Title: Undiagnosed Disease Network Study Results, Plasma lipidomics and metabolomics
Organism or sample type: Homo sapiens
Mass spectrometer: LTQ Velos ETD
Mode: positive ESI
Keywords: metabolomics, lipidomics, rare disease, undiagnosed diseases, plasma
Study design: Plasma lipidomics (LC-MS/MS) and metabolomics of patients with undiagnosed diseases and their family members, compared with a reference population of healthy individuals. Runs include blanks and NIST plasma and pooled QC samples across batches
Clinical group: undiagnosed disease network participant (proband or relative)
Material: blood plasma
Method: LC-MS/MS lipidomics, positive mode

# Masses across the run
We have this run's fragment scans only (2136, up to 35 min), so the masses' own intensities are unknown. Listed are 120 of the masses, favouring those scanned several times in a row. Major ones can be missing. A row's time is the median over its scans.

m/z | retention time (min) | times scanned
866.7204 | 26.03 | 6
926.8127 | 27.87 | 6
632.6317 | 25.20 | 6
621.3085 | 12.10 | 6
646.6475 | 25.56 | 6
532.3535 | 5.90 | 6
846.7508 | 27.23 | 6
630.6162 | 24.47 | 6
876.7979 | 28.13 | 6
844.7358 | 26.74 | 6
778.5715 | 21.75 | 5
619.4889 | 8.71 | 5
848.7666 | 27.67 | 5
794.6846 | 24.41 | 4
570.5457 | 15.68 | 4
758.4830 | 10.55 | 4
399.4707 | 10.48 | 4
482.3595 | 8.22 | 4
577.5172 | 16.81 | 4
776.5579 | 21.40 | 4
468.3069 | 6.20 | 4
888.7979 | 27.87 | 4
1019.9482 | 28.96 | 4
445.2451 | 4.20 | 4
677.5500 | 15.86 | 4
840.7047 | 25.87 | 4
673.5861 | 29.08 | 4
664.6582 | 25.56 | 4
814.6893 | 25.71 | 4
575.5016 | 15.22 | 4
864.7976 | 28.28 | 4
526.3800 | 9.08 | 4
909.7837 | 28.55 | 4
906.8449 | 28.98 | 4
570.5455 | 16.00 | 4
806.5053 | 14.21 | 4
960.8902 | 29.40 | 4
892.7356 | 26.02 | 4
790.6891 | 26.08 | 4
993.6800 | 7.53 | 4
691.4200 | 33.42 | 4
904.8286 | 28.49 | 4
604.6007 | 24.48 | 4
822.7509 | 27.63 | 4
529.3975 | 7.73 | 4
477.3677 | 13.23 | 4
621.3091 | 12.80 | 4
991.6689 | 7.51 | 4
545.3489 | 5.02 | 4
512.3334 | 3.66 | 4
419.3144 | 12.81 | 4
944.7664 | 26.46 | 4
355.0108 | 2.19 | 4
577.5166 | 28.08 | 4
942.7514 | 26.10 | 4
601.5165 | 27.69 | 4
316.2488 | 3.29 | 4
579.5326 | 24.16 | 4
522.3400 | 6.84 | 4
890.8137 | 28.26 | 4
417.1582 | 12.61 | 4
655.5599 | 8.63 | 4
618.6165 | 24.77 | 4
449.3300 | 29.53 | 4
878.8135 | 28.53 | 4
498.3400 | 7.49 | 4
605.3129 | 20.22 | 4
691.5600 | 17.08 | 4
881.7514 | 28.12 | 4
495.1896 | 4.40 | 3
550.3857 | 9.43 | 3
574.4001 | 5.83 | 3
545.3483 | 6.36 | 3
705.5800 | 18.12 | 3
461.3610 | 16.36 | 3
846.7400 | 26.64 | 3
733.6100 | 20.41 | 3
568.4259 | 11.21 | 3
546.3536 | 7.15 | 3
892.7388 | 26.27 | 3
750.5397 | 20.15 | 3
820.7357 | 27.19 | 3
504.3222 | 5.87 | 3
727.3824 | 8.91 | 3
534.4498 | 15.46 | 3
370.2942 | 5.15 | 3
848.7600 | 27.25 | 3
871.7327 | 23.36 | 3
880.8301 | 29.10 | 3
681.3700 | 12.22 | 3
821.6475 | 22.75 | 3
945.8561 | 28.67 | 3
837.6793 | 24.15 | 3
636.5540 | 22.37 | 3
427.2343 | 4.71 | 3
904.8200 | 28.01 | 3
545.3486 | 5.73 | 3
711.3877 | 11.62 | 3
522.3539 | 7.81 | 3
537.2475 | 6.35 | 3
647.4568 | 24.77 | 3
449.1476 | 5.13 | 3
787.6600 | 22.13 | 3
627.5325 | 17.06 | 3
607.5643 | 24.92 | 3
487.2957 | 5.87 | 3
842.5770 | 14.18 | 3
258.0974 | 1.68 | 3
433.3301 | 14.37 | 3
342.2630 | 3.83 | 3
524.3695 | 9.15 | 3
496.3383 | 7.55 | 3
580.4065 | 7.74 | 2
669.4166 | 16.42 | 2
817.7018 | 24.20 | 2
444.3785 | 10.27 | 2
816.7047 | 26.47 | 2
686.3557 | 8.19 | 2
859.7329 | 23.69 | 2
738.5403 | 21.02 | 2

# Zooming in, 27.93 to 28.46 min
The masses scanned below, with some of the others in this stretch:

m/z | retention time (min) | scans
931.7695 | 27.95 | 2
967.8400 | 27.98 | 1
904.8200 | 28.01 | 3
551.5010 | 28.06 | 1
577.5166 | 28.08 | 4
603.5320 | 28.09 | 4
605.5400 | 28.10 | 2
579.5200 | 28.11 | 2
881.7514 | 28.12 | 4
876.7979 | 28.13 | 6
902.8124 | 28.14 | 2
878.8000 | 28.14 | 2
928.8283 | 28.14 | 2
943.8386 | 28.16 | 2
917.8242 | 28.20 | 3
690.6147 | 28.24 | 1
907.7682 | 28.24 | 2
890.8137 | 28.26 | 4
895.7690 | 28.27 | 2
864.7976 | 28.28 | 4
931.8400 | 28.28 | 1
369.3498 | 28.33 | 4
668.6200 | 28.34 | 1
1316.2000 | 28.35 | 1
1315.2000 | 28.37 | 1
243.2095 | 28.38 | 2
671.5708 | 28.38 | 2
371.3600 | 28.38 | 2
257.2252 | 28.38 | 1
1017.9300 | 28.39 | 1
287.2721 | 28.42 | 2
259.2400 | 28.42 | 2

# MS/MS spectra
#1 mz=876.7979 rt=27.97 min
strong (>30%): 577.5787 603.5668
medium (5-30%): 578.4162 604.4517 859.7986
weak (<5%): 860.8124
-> Tentative composition C55H106NO6+. (p = 0.82).
Fragment ions: 859.7986: C55H105NO5+•

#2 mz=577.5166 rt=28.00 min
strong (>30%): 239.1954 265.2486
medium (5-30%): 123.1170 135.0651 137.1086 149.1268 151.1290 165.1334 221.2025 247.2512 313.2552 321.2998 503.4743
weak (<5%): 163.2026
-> Tentative composition C37H69O4+.

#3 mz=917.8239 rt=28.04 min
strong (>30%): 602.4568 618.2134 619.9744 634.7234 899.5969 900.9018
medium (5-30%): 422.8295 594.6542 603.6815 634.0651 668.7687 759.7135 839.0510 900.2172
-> Tentative composition C57H109N2O6+. This scan alone may not settle the call. Some main peaks are unassigned, so the spectrum may be mixed.

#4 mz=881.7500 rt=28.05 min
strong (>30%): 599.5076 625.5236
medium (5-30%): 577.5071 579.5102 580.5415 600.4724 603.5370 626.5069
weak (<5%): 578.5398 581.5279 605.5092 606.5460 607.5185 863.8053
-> The ion is C55H102NaO6+. This scan alone may not settle the call.

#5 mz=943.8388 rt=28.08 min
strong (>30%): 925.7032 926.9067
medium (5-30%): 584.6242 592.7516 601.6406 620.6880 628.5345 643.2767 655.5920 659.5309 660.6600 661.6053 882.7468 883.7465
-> Tentative composition C59H111N2O6+. This ion alone may not settle the call. Some main peaks are unassigned, so the spectrum may be mixed.

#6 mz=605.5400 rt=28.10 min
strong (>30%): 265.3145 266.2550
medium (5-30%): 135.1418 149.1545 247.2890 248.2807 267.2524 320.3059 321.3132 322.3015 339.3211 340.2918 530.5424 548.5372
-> Tentative composition C39H71O4+. The selected precursor is its M+2 isotope peak.

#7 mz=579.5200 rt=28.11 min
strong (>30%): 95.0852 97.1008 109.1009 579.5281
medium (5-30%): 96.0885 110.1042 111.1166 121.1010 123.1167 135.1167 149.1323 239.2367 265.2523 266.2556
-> Small ions: 149.1323 C11H17+, 135.1167 C10H15+, 123.1167 C9H15+, 121.1010 C9H13+, 111.1166 C8H15+, 109.1009 C8H13+, 97.1008 C7H13+, 95.0852 C7H11+. No formula scored well. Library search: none.

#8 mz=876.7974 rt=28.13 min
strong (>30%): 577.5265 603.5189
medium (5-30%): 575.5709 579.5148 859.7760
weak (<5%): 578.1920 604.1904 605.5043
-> The ion is C55H106NO6+.

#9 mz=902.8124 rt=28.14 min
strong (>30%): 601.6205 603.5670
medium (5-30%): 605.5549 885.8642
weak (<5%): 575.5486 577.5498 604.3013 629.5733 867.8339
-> The ion is C57H108NO6+. This scan alone may not settle the call.

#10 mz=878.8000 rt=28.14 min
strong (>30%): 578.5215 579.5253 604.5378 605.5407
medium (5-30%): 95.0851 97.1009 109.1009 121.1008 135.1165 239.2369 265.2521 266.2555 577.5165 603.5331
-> Small ions: 135.1165 C10H15+, 121.1008 C9H13+, 109.1009 C8H13+, 97.1009 C7H13+, 95.0851 C7H11+. No formula scored well. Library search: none.

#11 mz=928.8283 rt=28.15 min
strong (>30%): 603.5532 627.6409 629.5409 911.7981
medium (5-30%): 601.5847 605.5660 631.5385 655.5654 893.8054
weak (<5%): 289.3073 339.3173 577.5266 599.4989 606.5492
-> The ion is C59H110NO6+. This scan alone may not settle the call.

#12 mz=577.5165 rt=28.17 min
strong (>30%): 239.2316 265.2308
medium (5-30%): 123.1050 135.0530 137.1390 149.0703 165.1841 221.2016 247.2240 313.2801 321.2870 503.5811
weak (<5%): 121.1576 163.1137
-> The ion is C37H69O4+. This scan alone may not settle the call.

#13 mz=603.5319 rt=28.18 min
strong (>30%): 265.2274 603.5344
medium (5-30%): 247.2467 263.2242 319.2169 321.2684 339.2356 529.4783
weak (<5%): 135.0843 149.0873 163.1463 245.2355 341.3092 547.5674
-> The ion is C39H71O4+. This scan alone may not settle the call.

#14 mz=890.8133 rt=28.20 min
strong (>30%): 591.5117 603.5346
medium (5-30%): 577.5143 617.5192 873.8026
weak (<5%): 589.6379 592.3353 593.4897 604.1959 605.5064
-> Tentative composition C56H108NO6+. This scan alone may not settle the call. Some main peaks are unassigned, so the spectrum may be mixed.

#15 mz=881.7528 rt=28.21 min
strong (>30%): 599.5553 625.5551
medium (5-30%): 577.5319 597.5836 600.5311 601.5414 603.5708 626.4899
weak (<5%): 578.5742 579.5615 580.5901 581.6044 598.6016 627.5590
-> The ion is C55H102NaO6+. This scan alone may not settle the call.

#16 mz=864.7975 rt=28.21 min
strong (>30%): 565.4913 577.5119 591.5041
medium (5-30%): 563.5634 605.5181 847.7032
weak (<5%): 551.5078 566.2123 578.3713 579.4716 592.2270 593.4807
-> The ion is C54H106NO6+. Some main peaks are unassigned, so the spectrum may be mixed.

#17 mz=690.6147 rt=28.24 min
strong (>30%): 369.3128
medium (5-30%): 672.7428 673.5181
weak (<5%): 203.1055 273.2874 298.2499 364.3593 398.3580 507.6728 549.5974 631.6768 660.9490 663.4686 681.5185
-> Probably CE 20:4, C47H76O2, as [M+NH4]+. This scan alone may not settle the call. (p = 0.75).
Fragment ions: 369.3128: C26H41O+

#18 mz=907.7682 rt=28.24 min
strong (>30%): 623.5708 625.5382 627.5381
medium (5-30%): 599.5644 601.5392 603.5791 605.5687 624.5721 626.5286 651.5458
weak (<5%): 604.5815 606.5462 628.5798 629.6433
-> Likely formula C57H104O6 ([M+Na]+, ion C57H104NaO6+). (p = 0.91). Likely class: Glycerolipids. This scan alone may not settle the call.
Fragment ions: 601.5392: C36H73O6+; 623.5708: C41H76NaO2+

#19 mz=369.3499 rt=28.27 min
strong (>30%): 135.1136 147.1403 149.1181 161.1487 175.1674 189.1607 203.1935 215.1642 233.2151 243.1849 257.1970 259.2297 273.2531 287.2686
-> Tentative composition C27H45+. This scan alone may not settle the call. Some main peaks are unassigned, so the spectrum may be mixed.

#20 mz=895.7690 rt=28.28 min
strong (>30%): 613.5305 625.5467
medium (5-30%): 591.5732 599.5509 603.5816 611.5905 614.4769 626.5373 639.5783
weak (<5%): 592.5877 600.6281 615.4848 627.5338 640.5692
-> The ion is C56H104NaO6+. This scan alone may not settle the call.

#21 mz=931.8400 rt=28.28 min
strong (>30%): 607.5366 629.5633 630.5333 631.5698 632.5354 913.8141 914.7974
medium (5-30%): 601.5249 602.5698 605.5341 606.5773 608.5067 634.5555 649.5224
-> Tentative composition C58H111N2O6+. This ion alone may not settle the call.

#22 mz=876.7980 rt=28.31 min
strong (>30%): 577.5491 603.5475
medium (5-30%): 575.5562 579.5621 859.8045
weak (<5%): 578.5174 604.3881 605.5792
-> The ion is C55H106NO6+. This scan alone may not settle the call. Some main peaks are unassigned, so the spectrum may be mixed.

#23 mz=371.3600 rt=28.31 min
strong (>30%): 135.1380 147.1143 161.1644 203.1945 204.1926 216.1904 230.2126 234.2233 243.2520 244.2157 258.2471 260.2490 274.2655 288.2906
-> Small ions: 161.1644 C8H21N2O+. No formula scored well. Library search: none.

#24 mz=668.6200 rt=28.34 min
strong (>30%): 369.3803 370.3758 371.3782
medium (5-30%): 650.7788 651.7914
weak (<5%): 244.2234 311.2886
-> Tentative composition C41H82NO5+. This scan alone may not settle the call.

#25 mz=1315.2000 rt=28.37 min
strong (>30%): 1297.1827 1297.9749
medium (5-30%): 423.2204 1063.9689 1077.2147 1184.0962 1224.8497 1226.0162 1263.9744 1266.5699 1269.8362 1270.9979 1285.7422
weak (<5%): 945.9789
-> Tentative composition C90H156NO4+. This ion alone may not settle the call.

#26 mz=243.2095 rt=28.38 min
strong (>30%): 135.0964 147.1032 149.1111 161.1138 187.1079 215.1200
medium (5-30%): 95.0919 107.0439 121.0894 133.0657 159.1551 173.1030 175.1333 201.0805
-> The ion is C18H27+. This scan alone may not settle the call. Some main peaks are unassigned, so the spectrum may be mixed.

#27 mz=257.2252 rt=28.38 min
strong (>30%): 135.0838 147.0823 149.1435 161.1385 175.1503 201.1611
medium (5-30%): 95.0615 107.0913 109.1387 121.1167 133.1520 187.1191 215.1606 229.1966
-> The ion is C19H29+. This scan alone may not settle the call. Some main peaks are unassigned, so the spectrum may be mixed.

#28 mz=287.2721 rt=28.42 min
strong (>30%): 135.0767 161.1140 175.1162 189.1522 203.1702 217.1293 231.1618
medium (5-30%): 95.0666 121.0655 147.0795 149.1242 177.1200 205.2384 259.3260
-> The ion is C21H35+. This scan alone may not settle the call. Some main peaks are unassigned, so the spectrum may be mixed.

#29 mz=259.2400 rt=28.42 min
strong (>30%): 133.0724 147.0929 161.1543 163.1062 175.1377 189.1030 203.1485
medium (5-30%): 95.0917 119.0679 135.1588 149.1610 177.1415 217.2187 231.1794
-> The ion is C19H31+. This scan alone may not settle the call. Some main peaks are unassigned, so the spectrum may be mixed.

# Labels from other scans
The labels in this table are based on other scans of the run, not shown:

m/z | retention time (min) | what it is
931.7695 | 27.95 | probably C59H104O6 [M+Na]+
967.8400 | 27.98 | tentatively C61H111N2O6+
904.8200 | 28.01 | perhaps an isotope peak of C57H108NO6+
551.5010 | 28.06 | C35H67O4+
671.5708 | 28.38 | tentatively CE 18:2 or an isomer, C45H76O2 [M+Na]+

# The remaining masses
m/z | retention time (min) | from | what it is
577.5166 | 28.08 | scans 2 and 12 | tentatively C37H69O4+
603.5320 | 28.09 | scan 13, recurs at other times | probably C39H71O4+ (perhaps background, or a peak's tail)
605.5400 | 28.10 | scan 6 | perhaps an isotope peak of C39H71O4+
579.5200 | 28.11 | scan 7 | no label
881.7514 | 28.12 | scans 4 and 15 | probably C55H102NaO6+
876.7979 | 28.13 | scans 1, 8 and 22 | tentatively C55H106NO6+
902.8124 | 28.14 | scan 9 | probably C57H108NO6+
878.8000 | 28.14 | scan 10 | no label
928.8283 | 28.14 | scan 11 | probably C59H110NO6+
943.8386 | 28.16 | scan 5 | tentatively C59H111N2O6+ (the spectrum may be mixed)
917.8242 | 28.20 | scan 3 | tentatively C57H109N2O6+ (the spectrum may be mixed)
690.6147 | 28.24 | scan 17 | likely CE 20:4, C47H76O2 [M+NH4]+
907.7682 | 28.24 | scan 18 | probably C57H104O6 [M+Na]+
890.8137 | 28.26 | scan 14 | tentatively C56H108NO6+ (the spectrum may be mixed)
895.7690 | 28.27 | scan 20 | probably C56H104NaO6+
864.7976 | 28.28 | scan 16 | probably C54H106NO6+ (the spectrum may be mixed)
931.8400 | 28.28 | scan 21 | tentatively C58H111N2O6+
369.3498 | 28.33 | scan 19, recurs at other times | tentatively C27H45+ (the spectrum may be mixed) (perhaps background, or a peak's tail)
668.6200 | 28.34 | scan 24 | tentatively C41H82NO5+
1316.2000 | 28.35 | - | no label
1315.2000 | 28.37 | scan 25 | tentatively C90H156NO4+
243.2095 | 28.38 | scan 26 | probably C18H27+ (the spectrum may be mixed)
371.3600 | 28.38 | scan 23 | no label
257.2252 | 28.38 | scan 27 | probably C19H29+ (the spectrum may be mixed)
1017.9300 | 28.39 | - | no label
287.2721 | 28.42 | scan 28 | probably C21H35+ (the spectrum may be mixed)
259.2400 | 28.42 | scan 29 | probably C19H31+ (the spectrum may be mixed)